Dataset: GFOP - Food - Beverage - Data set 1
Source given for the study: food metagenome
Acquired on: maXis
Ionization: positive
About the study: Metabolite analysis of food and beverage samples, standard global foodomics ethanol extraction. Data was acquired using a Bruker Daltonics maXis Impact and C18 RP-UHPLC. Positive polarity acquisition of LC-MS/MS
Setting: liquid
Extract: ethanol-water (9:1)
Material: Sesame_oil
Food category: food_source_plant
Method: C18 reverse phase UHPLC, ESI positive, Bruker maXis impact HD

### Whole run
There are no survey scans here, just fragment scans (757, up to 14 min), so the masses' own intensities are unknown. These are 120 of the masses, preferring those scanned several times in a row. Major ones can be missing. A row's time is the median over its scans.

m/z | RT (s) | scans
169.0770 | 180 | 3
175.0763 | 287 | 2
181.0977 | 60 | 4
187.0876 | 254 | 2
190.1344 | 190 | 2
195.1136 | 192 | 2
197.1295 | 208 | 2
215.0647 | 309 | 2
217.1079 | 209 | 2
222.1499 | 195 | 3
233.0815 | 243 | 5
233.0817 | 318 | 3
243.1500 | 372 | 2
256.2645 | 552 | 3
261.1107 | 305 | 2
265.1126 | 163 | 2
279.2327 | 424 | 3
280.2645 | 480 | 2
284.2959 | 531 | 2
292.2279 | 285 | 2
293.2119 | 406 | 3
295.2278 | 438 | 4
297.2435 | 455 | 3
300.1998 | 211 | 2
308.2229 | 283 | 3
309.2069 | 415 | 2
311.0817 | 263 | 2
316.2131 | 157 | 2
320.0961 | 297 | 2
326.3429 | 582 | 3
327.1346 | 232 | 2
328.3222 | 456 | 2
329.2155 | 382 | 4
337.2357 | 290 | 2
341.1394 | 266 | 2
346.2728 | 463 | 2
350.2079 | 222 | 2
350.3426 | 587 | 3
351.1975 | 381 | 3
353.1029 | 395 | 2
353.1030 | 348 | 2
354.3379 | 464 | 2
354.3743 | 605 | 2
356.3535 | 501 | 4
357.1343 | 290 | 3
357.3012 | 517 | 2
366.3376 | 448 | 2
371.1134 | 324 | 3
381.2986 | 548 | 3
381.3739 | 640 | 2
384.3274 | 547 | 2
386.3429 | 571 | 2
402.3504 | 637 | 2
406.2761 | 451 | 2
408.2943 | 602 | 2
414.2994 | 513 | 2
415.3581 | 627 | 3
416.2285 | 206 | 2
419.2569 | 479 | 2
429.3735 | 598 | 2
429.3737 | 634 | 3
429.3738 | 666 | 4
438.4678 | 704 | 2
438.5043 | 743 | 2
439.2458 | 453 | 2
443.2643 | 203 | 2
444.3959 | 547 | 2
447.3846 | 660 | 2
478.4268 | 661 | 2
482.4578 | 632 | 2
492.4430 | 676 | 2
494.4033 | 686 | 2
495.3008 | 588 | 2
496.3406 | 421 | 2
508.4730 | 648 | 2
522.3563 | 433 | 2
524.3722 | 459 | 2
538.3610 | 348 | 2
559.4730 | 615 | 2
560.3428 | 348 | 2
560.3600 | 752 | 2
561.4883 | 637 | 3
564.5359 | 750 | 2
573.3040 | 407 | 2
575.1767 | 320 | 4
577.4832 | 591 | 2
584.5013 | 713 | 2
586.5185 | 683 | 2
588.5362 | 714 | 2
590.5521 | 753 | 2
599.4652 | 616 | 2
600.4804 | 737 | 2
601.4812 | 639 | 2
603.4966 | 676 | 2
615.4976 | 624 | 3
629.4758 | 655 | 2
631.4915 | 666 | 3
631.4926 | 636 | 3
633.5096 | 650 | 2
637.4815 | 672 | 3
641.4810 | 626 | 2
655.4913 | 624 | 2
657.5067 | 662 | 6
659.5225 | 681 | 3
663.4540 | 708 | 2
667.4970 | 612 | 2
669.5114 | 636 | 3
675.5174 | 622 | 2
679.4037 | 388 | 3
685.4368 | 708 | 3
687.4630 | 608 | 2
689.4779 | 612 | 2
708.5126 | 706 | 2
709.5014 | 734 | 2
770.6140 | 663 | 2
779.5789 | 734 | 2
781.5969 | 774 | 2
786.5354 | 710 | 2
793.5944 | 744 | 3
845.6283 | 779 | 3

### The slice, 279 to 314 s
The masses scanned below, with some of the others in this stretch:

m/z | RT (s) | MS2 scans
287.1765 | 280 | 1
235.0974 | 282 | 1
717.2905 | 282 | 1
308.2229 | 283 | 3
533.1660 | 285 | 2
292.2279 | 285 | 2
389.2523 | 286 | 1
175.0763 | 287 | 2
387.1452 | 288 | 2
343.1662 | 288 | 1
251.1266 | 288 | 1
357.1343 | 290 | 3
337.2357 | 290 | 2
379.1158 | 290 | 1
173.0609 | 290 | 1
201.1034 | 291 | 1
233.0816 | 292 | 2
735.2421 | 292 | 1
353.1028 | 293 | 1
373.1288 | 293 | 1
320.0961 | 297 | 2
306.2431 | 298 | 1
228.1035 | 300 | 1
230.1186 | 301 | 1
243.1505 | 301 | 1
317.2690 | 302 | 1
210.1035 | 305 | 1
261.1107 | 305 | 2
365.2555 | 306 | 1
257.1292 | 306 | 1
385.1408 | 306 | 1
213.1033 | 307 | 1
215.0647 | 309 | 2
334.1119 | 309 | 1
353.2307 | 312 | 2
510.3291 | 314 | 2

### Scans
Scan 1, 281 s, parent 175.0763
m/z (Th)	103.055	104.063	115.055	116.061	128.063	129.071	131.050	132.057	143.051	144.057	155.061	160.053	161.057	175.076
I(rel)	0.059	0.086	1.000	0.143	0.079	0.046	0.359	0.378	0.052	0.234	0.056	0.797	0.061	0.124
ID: Composition C11H11O2+; not identified further.
Peaks:
- 103.055: C8H7+ (loss of C3H4O2)
- 115.055: C9H7+ (loss of C2H4O2)
- 129.071: C10H9+ (loss of CH2O2)
- 131.050: C9H7O+ (loss of C2H4O)
- 132.057: C9H8O+•
- 143.051: C10H7O+ (loss of CH4O)
- 160.053: C10H8O2+•
- 175.076: C11H11O2+ precursor

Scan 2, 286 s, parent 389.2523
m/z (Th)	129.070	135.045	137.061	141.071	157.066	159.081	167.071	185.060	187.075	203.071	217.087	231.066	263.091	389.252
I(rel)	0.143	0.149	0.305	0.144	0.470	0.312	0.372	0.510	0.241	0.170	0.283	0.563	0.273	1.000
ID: Fragments with one fitting formula: 141.071 C11H9+, 129.070 C10H9+.

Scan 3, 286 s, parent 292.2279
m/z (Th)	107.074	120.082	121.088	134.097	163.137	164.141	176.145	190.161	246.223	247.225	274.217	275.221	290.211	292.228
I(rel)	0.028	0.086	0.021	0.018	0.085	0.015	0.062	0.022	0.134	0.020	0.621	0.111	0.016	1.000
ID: Likely formula C18H29NO2 ([M+H]+, ion C18H30NO2+).
Peaks:
- 120.082: C8H10N+ (loss of C10H20O2)
- 163.137: C11H17N+•
- 176.145: C12H18N+ (loss of C6H12O2)
- 246.223: C17H28N+ (loss of CH2O2)
- 274.217: C18H28NO+ (loss of H2O)
- 292.228: C18H30NO2+ precursor

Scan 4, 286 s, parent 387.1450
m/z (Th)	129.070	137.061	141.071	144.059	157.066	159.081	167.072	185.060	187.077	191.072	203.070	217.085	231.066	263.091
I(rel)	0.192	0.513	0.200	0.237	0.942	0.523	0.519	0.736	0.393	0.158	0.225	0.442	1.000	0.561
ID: Likely formula C21H22O7 ([M+H]+, ion C21H23O7+).
Peaks:
- 129.070: C10H9+
- 137.061: C8H9O2+
- 141.071: C11H9+
- 144.059: C10H8O+•
- 157.066: C11H9O+
- 159.081: C11H11O+
- 167.072: C9H11O3+
- 185.060: C12H9O2+
- 187.077: C12H11O2+
- 191.072: C11H11O3+ (loss of C10H12O4)
- 231.066: C13H11O4+ (loss of C8H12O3)

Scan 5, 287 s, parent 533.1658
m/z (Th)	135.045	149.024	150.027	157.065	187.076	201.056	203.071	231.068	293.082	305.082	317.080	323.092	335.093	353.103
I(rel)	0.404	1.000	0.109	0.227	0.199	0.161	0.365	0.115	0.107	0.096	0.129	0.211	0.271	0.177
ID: Tentatively OCC1OC(OC2OC(c3ccc4c(c3)OCO4)C3COC(c4ccc5c(c4)OCO5)C23)C(O)C(O)C1O or a related isomer (C26H28O12, [M+H]+).
Chance of each structure for C26H28O12 [M+H]+:
- OCC1OC(OC2OC(c3ccc4c(c3)OCO4)C3COC(c4ccc5c(c4)OCO5)C23)C(O)C(O)C1O (0.24)
- Sesaminol glucoside, OCC1OC(Oc2cc3c(cc2C2OCC4C(c5ccc6c(c5)OCO6)OCC24)OCO3)C(O)C(O)C1O (0.05)
- not listed (0.71)
Peaks:
- 135.045: C8H7O2+
- 149.024: C8H5O3+
- 157.065: C11H9O+
- 187.076: C12H11O2+
- 201.056: C12H9O3+
- 203.071: C12H11O3+
- 231.068: C13H11O4+
- 293.082: C18H13O4+
- 305.082: C19H13O4+
- 323.092: C19H15O5+
- 335.093: C20H15O5+ (loss of C6H14O7)
- 353.103: C20H17O6+ (loss of C6H12O6)

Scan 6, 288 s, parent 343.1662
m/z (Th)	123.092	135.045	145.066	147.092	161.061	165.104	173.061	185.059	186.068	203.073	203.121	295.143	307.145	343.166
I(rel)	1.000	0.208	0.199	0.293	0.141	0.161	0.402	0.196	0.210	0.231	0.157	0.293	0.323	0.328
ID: Likely formula C19H22N2O4 ([M+H]+, ion C19H23N2O4+).
Peaks:
- 123.092: C7H11N2+
- 135.045: C8H7O2+
- 145.066: C10H9O+ (loss of C9H14N2O3)
- 147.092: C9H11N2+ (loss of C10H12O4)
- 161.061: C10H9O2+ (loss of C9H14N2O2)
- 165.104: C9H13N2O+ (loss of C10H10O3)
- 173.061: C11H9O2+ (loss of C8H14N2O2)
- 186.068: C12H10O2+•
- 203.073: C12H11O3+ (loss of C7H12N2O)
- 203.121: C12H15N2O+ (loss of C7H8O3)
- 307.145: C19H19N2O2+ (loss of 2 H2O)
- 343.166: C19H23N2O4+ precursor

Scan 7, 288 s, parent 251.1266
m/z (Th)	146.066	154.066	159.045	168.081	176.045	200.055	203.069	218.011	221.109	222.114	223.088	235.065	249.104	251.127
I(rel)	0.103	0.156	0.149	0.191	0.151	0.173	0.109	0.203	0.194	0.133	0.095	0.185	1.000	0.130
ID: Composition C12H20NaO4+; not identified further. Another ion of the same compound would help confirm this. Much of the strong signal is not assigned to this ion.

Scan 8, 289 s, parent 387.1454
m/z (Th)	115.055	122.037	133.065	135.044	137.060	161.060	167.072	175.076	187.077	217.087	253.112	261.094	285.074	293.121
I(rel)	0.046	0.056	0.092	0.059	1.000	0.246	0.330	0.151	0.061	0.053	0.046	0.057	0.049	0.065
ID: Likely formula C21H22O7 ([M+H]+, ion C21H23O7+).
Peaks:
- 115.055: C9H7+
- 133.065: C9H9O+
- 135.044: C8H7O2+
- 137.060: C8H9O2+
- 161.060: C10H9O2+
- 167.072: C9H11O3+
- 175.076: C11H11O2+
- 187.077: C12H11O2+
- 217.087: C13H13O3+ (loss of C8H10O4)
- 261.094: C18H13O2+
- 293.121: C19H17O3+ (loss of C2H6O4)

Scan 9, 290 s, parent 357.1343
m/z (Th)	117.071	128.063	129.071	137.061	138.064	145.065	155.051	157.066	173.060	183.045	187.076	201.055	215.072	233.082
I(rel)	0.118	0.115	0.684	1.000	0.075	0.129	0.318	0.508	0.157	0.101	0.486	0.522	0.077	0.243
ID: Likely formula C20H20O6 ([M+H]+, ion C20H21O6+).
Chance of each structure for C20H20O6 [M+H]+:
- Conidendrin, COc1cc(C2c3cc(O)c(OC)cc3CC3C(=O)OCC32)ccc1O (0.27)
- 3,4-bis[(4-hydroxy-3-methoxyphenyl)methyl]-2H-furan-5-one, COc1cc(CC2=C(Cc3ccc(O)c(OC)c3)C(=O)OC2)ccc1O (0.18)
- C=C1C(=O)OCC1C(c1ccc(O)c(OC)c1)c1ccc(O)c(OC)c1 (0.17)
- COc1cc(C2c3cc(O)c(OC)cc3C=C(CO)C2C=O)ccc1O (0.06)
- not listed (0.32)
Peaks:
- 117.071: C9H9+
- 128.063: C10H8+•
- 129.071: C10H9+
- 137.061: C8H9O2+
- 145.065: C10H9O+
- 155.051: C11H7O+
- 157.066: C11H9O+
- 173.060: C11H9O2+ (loss of C9H12O4)
- 183.045: C12H7O2+ (loss of C8H14O4)
- 187.076: C12H11O2+ (loss of C8H10O4)
- 201.055: C12H9O3+ (loss of C8H12O3)
- 215.072: C13H11O3+ (loss of C7H10O3)
- 233.082: C13H13O4+ (loss of C7H8O2)

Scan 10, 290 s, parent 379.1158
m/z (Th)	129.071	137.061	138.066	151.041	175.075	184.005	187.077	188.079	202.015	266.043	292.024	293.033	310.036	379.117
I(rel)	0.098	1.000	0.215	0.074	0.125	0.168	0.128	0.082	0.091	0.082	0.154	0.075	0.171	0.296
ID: Elutes with scan 9, and together they fit one molecule, C20H20O6, as [M+H]+ there and [M+Na]+ here. So this ion is probably C20H20NaO6+.
Chance of each structure for C20H20O6 [M+Na]+:
- Conidendrin, COc1cc(C2c3cc(O)c(OC)cc3CC3C(=O)OCC32)ccc1O (0.34)
- COc1cc(C2c3cc(O)c(OC)cc3C=C(C=O)C2CO)ccc1O (0.04)
- Acutissimalignan b, COc1cc(C=C2C(=O)OCC2Cc2ccc(O)c(OC)c2)ccc1O (0.03)
- not listed (0.59)
Peaks:
- 129.071: C10H9+
- 137.061: C8H9O2+
- 151.041: C8H7O3+
- 175.075: C9H12NaO2+
- 187.077: C12H11O2+ (loss of C8H9NaO4)
- 379.117: C20H20NaO6+ precursor

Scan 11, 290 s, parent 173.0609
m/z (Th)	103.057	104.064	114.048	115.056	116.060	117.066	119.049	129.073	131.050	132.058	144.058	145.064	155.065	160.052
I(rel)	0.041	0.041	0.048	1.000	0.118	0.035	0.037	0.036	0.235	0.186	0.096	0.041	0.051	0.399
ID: Composition C11H9O2+; not identified further. May be an in-source fragment.
Peaks:
- 115.056: C9H7+ (loss of C2H2O2)
- 131.050: C9H7O+ (loss of C2H2O)
- 132.058: C9H8O+•

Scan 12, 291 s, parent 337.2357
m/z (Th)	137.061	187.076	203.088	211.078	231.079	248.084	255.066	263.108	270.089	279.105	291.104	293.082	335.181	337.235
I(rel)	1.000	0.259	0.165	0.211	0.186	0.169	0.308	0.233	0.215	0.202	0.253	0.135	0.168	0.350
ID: No annotation.

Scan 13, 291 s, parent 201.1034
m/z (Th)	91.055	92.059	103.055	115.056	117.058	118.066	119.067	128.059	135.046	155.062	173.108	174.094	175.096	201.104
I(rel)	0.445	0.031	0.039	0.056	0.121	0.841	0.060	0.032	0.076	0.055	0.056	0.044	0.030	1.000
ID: Likely formula C12H12N2O ([M+H]+, ion C12H13N2O+).
Chance of each structure for C12H12N2O [M+H]+:
- 4-benzylidene-2-ethyl-1H-imidazol-5-one, CCC1=NC(=Cc2ccccc2)C(=O)N1 (0.34)
- 2-benzylidene-5-methyliminopyrrolidin-3-one, CN=C1CC(=O)C(=Cc2ccccc2)N1 (0.12)
- 5-benzylidene-2,3-dimethylimidazol-4-one, CC1=NC(=Cc2ccccc2)C(=O)N1C (0.05)
- not listed (0.49)
Peaks:
- 91.055: C7H7+ (loss of C5H6N2O)
- 103.055: C8H7+ (loss of C4H6N2O)
- 115.056: C9H7+ (loss of C3H6N2O)
- 117.058: C8H7N+•
- 118.066: C8H8N+ (loss of C4H5NO)
- 155.062: C10H7N2+ (loss of C2H6O)
- 173.108: C11H13N2+ (loss of CO)
- 201.104: C12H13N2O+ precursor

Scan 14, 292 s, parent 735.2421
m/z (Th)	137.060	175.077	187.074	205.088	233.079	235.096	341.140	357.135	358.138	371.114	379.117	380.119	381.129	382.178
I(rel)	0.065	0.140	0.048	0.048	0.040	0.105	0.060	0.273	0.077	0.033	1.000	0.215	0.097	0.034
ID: Appears at about the same time as scan 9, and the two masses fit one molecule, C20H20O6, as [M+H]+ there and [2M+Na]+ here. Without that clue: Tentative formulas, best first: C40H40NaO12+, score 0.10.

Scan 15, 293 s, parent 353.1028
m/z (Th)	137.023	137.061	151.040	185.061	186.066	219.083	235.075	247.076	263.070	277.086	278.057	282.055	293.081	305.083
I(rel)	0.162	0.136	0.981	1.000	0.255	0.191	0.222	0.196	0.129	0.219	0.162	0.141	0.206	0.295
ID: Composition C20H17O6+; not identified further.
Peaks:
- 137.061: C8H9O2+
- 151.040: C8H7O3+
- 185.061: C12H9O2+ (loss of C8H8O4)
- 219.083: C16H11O+ (loss of C4H6O5)
- 247.076: C17H11O2+ (loss of C3H6O4)
- 277.086: C18H13O3+ (loss of C2H4O3)
- 278.057: C17H10O4+•
- 282.055: C16H10O5+•
- 305.083: C19H13O4+ (loss of CH4O2)

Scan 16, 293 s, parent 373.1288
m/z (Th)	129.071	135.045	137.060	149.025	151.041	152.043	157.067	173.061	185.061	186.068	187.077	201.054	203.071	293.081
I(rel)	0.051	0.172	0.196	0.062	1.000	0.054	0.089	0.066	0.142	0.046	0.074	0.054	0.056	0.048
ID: Likely formula C20H20O7 ([M+H]+, ion C20H21O7+).
Peaks:
- 129.071: C10H9+
- 135.045: C8H7O2+
- 137.060: C8H9O2+
- 149.025: C8H5O3+
- 151.041: C8H7O3+
- 157.067: C11H9O+
- 173.061: C11H9O2+
- 185.061: C12H9O2+ (loss of C8H12O5)
- 187.077: C12H11O2+ (loss of C8H10O5)
- 203.071: C12H11O3+ (loss of C8H10O4)
- 293.081: C18H13O4+

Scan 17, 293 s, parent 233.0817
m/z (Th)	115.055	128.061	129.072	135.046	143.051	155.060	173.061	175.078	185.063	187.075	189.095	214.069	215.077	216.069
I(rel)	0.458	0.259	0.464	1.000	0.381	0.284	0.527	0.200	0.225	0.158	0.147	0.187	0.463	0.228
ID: Composition C13H13O4+; not identified further. This scan alone may not settle the call.

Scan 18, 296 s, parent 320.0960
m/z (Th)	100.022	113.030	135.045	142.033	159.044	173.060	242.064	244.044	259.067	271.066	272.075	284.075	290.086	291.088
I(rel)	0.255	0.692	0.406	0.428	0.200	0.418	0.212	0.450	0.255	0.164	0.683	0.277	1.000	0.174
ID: Likely formula C16H17NO4S ([M+H]+, ion C16H18NO4S+).
Peaks:
- 100.022: C4H6NS+
- 135.045: C8H7O2+ (loss of C8H11NO2S)
- 142.033: C6H8NOS+ (loss of C10H10O3)
- 159.044: C10H7O2+ (loss of C6H11NO2S)
- 173.060: C11H9O2+ (loss of C5H9NO2S)
- 242.064: C14H12NOS+ (loss of C2H6O3)
- 244.044: C13H10NO2S+ (loss of C3H8O2)
- 259.067: C14H13NO2S+•
- 272.075: C15H14NO2S+ (loss of CH4O2)
- 284.075: C16H14NO2S+ (loss of 2 H2O)
- 290.086: C15H16NO3S+ (loss of CH2O)

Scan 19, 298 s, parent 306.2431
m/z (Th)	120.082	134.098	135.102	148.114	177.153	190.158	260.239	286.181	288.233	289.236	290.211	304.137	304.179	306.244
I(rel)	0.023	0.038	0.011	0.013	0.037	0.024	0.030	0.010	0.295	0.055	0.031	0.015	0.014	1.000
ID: Composition C19H32NO2+; not identified further.
Peaks:
- 120.082: C8H10N+ (loss of C11H22O2)
- 134.098: C9H12N+ (loss of C10H20O2)
- 148.114: C10H14N+ (loss of C9H18O2)
- 177.153: C12H19N+•
- 260.239: C18H30N+ (loss of CH2O2)
- 288.233: C19H30NO+ (loss of H2O)
- 306.244: C19H32NO2+ precursor

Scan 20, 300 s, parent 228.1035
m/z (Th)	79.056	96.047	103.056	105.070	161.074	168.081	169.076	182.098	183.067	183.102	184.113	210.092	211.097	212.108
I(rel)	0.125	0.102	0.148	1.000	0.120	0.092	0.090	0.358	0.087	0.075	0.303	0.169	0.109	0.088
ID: Likely formula C14H13NO2 ([M+H]+, ion C14H14NO2+).
Peaks:
- 79.056: C6H7+ (loss of C8H7NO2)
- 105.070: C8H9+ (loss of C6H5NO2)
- 182.098: C13H12N+ (loss of CH2O2)
- 184.113: C13H14N+ (loss of CO2)
- 210.092: C14H12NO+ (loss of H2O)

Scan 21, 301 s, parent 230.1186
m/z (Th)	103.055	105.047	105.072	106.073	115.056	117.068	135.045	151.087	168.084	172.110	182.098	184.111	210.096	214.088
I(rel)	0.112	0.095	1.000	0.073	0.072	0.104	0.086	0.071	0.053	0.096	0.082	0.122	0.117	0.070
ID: Ion formula probably C14H16NO2+. This spectrum alone may not be enough to confirm it.
Peaks:
- 103.055: C8H7+ (loss of C6H9NO2)
- 105.072: C8H9+ (loss of C6H7NO2)
- 115.056: C9H7+ (loss of C5H9NO2)
- 135.045: C8H7O2+ (loss of C6H9N)
- 182.098: C13H12N+ (loss of CH4O2)
- 214.088: C13H12NO2+ (loss of CH4)

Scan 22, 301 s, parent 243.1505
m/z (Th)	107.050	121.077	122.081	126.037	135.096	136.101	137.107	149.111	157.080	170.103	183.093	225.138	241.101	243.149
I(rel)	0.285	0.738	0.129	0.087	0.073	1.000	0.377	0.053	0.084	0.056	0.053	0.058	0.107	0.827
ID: Likely formula C15H18N2O ([M+H]+, ion C15H19N2O+). This scan alone may not settle the call.
Peaks:
- 107.050: C7H7O+ (loss of C8H12N2)
- 121.077: C7H9N2+ (loss of C8H10O)
- 136.101: C8H12N2+•
- 183.093: C12H11N2+ (loss of C3H8O)
- 243.149: C15H19N2O+ precursor

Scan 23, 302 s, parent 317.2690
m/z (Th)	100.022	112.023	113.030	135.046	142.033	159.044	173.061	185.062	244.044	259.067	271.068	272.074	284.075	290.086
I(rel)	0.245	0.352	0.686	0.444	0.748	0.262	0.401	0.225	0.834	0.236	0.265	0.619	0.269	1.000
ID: Not annotated.

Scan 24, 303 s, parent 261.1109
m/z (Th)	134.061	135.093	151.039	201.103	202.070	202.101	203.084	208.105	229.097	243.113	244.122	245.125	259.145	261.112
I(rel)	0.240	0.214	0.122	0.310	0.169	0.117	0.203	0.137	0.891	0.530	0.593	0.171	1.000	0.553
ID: Fragments with one fitting formula: 135.093 C8H11N2+.

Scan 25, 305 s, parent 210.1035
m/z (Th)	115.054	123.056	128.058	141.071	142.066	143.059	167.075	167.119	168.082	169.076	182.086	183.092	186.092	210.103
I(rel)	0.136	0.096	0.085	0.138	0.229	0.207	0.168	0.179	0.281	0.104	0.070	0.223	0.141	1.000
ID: Ion formula probably C13H12N3+.
Peaks:
- 141.071: C11H9+ (loss of C2H3N3)
- 142.066: C10H8N+ (loss of C3H4N2)
- 167.075: C12H9N+•
- 168.082: C12H10N+ (loss of CH2N2)
- 169.076: C11H9N2+ (loss of C2H3N)
- 182.086: C12H10N2+•
- 183.092: C12H11N2+ (loss of HCN)
- 210.103: C13H12N3+ precursor

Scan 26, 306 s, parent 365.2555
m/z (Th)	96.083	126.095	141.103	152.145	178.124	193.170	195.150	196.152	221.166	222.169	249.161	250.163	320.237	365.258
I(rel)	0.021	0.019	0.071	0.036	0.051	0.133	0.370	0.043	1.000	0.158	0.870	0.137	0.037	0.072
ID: Tentative formulas, best first: C19H33N4O3+, score 0.34.

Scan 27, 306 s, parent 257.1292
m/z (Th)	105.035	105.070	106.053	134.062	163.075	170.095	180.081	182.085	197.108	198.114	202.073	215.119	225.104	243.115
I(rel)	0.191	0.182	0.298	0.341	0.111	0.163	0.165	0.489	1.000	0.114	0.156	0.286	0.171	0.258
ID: Composition C15H17N2O2+; not identified further.
Peaks:
- 105.035: C7H5O+ (loss of C8H12N2O)
- 105.070: C8H9+ (loss of C7H8N2O2)
- 106.053: C6H6N2+•
- 134.062: C8H8NO+ (loss of C7H9NO)
- 180.081: C13H10N+ (loss of C2H7NO2)
- 182.085: C12H10N2+•
- 197.108: C13H13N2+ (loss of C2H4O2)
- 215.119: C13H15N2O+ (loss of C2H2O)
- 225.104: C14H13N2O+ (loss of CH4O)
- 243.115: C14H15N2O2+ (loss of CH2)

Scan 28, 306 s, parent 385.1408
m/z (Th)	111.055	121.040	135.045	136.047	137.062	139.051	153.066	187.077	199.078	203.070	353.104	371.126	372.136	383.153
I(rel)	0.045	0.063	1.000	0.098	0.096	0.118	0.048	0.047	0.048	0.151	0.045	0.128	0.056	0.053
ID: Ion formula probably C20H21N2O6+.
Chance of each structure:
- N,N'-bis(1,3-benzodioxol-5-ylmethyl)butanediamide, O=C(CCC(=O)NCc1ccc2c(c1)OCO2)NCc1ccc2c(c1)OCO2 as [M+H]+ (0.29)
- Cc1cc(=O)oc2cc(OCC(=O)NCc3ccc4c(c3)OCO4)ccc12 as [M+NH4]+ (0.03)
- not listed (0.68)
Peaks:
- 121.040: C6H5N2O+
- 135.045: C8H7O2+
- 139.051: C6H7N2O2+
- 187.077: C12H11O2+ (loss of C8H10N2O4)
- 199.078: C13H11O2+ (loss of C7H10N2O4)
- 371.126: C19H19N2O6+ (loss of CH2)

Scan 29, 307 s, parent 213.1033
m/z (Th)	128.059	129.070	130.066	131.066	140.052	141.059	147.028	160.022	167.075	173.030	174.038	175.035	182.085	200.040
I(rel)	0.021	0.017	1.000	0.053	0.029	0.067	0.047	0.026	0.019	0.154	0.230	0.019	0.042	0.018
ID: Ion formula probably C13H13N2O+.
Peaks:
- 130.066: C9H8N+ (loss of C4H5NO)

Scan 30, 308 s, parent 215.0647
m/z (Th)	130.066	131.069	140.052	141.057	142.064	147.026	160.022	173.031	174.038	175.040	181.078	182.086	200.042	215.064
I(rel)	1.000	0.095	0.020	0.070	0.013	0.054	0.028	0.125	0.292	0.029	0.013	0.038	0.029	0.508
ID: [M+H]+ of C12H10N2S; best candidate, uncertain: 4-(1H-indol-3-yl)-2-methyl-1,3-thiazole, Cc1nc(-c2c[nH]c3ccccc23)cs1.
Chance of each structure for C12H10N2S [M+H]+:
- 4-(1H-indol-3-yl)-2-methyl-1,3-thiazole, Cc1nc(-c2c[nH]c3ccccc23)cs1 (0.56)
- not listed (0.44)
Peaks:
- 130.066: C9H8N+ (loss of C3H3NS)
- 173.031: C10H7NS+•
- 174.038: C10H8NS+ (loss of C2H3N)
- 215.064: C12H11N2S+ precursor

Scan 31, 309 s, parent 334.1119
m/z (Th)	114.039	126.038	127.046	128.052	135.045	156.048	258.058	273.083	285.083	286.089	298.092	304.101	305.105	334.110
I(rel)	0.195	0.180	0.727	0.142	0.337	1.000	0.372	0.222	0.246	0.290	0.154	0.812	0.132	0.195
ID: Ion formula probably C17H20NO4S+.
Peaks:
- 114.039: C5H8NS+
- 126.038: C6H8NS+
- 135.045: C8H7O2+ (loss of C9H13NO2S)
- 156.048: C7H10NOS+ (loss of C10H10O3)
- 273.083: C15H15NO2S+•
- 285.083: C16H15NO2S+•
- 298.092: C17H16NO2S+ (loss of 2 H2O)
- 304.101: C16H18NO3S+ (loss of CH2O)
- 334.110: C17H20NO4S+ precursor

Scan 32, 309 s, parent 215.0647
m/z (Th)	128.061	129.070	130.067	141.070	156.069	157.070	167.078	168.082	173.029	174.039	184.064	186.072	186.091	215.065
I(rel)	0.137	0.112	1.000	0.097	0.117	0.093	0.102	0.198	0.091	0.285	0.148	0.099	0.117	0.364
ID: Likely formula C12H10N2S ([M+H]+, ion C12H11N2S+).
Chance of each structure for C12H10N2S [M+H]+:
- 1-Methyl-3-(2-thiazolyl)-1H-indole, Cn1cc(-c2nccs2)c2ccccc21 (0.23)
- not listed (0.77)
Peaks:
- 129.070: C10H9+ (loss of C2H2N2S)
- 130.067: C9H8N+ (loss of C3H3NS)
- 141.070: C11H9+ (loss of CH2N2S)
- 156.069: C10H8N2+•
- 168.082: C12H10N+ (loss of HNS)
- 174.039: C10H8NS+ (loss of C2H3N)
- 215.065: C12H11N2S+ precursor

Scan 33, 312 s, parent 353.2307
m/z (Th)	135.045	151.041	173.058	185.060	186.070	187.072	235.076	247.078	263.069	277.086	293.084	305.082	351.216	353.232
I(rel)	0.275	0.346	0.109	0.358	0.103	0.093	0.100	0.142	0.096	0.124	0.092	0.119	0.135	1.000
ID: Ion formula probably C18H34NaO5+. This scan alone may not settle the call.

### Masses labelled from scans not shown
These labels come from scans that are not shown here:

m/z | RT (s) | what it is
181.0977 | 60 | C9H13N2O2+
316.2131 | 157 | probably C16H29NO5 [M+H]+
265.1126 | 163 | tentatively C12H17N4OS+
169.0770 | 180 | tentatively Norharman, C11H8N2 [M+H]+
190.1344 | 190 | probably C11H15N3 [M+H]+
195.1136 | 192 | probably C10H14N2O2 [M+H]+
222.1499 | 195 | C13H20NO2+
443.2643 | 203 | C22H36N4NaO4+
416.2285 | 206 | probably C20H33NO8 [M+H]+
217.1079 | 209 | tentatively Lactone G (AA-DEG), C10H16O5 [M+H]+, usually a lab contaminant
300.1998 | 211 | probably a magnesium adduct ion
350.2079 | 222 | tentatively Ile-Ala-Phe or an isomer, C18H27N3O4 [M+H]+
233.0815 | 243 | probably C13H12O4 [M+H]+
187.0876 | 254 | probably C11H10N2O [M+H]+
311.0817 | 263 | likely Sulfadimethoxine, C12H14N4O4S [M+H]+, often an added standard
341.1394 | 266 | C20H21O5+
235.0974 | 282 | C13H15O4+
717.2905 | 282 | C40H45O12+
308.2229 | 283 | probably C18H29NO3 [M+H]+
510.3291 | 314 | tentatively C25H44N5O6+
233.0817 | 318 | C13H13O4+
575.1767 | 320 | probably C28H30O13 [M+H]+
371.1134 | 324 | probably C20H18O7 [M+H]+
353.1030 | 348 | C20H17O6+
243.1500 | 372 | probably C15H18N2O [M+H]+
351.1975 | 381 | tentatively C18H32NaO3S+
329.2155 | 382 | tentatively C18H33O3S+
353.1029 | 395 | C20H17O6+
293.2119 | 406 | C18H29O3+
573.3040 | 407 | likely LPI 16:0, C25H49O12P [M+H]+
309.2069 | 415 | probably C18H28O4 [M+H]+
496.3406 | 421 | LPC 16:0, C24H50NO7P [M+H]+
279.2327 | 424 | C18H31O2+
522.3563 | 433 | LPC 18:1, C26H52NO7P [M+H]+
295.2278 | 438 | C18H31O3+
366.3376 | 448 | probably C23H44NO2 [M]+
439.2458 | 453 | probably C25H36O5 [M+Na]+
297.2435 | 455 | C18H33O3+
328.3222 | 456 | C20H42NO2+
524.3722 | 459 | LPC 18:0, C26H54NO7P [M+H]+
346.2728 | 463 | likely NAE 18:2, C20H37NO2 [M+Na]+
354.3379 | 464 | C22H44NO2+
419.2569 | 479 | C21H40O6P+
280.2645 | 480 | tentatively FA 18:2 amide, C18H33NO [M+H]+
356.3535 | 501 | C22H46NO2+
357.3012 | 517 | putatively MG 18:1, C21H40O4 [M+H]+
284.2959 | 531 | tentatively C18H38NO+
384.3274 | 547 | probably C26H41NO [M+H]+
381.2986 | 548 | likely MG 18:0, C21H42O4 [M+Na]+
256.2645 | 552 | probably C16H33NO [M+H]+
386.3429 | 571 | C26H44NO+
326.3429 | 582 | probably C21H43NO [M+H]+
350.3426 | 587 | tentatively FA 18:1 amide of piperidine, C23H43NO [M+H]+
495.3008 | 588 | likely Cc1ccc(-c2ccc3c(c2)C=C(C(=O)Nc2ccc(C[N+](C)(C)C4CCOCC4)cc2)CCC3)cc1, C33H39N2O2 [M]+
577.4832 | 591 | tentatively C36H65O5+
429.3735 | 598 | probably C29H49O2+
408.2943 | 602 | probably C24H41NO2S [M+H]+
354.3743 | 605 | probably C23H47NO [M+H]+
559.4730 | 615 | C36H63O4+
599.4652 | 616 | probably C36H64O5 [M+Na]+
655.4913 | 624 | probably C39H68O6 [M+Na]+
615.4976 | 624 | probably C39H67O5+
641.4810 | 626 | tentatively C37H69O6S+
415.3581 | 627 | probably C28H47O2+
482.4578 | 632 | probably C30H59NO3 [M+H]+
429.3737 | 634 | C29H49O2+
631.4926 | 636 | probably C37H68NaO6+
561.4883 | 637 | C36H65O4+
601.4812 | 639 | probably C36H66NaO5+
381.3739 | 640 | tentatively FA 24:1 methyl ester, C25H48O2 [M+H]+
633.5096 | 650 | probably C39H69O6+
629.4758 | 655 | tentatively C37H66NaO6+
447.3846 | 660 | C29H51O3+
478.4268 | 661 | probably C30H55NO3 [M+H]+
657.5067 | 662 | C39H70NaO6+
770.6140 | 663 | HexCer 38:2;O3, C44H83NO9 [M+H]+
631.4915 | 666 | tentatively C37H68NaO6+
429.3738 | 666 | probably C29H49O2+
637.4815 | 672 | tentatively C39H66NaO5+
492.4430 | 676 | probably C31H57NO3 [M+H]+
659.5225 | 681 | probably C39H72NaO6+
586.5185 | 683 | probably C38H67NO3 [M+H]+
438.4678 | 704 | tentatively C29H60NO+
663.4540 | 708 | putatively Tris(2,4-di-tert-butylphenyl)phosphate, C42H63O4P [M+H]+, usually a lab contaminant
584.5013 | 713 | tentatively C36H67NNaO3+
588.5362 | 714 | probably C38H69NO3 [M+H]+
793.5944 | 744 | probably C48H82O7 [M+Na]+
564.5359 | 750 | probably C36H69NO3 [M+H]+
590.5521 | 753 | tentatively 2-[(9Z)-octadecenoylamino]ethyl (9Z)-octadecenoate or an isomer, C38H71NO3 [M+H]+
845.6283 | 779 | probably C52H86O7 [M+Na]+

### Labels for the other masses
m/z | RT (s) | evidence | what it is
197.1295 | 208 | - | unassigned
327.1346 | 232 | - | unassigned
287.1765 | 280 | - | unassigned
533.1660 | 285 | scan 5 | tentatively OCC1OC(OC2OC(c3ccc4c(c3)OCO4)C3COC(c4ccc5c(c4)OCO5)C23)C(O)C(O)C1O or an isomer, C26H28O12 [M+H]+
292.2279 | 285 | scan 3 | probably C18H29NO2 [M+H]+
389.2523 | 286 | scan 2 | unassigned
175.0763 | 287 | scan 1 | C11H11O2+
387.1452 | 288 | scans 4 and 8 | probably C21H22O7 [M+H]+
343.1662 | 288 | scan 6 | probably C19H22N2O4 [M+H]+
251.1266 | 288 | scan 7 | probably C12H20NaO4+ (the spectrum may be mixed)
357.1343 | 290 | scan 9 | probably C20H20O6 [M+H]+
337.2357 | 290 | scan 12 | unassigned
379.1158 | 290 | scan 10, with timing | probably [M+Na]+ of the molecule that gives 357.1343 (C20H20O6)
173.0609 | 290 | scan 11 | C11H9O2+
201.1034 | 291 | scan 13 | probably C12H12N2O [M+H]+
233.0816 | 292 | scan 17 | probably C13H13O4+
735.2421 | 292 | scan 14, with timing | probably [2M+Na]+ of the molecule that gives 357.1343 (C20H20O6)
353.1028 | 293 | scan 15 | C20H17O6+
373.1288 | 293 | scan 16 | probably C20H20O7 [M+H]+
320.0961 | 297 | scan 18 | probably C16H17NO4S [M+H]+
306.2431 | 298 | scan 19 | C19H32NO2+
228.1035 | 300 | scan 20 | probably C14H13NO2 [M+H]+
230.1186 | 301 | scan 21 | tentatively C14H16NO2+
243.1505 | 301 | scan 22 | probably C15H18N2O [M+H]+
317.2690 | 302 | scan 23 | unassigned
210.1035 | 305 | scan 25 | tentatively C13H12N3+
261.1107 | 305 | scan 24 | unassigned
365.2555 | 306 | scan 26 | unassigned
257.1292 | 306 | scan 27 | C15H17N2O2+
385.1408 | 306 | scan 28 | tentatively C20H21N2O6+
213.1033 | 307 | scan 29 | tentatively C13H13N2O+
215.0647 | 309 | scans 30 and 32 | tentatively 4-(1H-indol-3-yl)-2-methyl-1,3-thiazole, C12H10N2S [M+H]+
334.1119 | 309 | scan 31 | tentatively C17H20NO4S+
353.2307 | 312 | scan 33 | tentatively C18H34NaO5+
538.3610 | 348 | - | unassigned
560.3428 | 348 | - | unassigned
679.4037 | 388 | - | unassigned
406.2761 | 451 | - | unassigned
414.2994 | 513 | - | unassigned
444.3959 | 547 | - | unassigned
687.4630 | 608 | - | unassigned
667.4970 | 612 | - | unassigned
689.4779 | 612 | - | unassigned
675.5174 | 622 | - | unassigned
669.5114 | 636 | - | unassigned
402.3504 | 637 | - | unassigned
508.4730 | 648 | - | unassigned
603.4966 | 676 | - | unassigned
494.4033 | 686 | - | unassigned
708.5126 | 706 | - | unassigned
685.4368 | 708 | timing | probably [M+Na]+ of the molecule that gives 663.4540 (putatively Tris(2,4-di-tert-butylphenyl)phosphate), usually a lab contaminant
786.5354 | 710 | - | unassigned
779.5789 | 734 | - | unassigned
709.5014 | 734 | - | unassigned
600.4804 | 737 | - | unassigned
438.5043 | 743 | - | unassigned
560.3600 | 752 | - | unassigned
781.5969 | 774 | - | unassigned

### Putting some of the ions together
- At 290 s, 3 masses probably come from one molecule, C20H20O6: 357.1343 [M+H]+, 379.1158 [M+Na]+ and 735.2421 [2M+Na]+.
- At 708 s, 2 masses probably come from one molecule, putatively Tris(2,4-di-tert-butylphenyl)phosphate (C42H63O4P), usually a lab contaminant: 663.4540 [M+H]+ and 685.4368 [M+Na]+.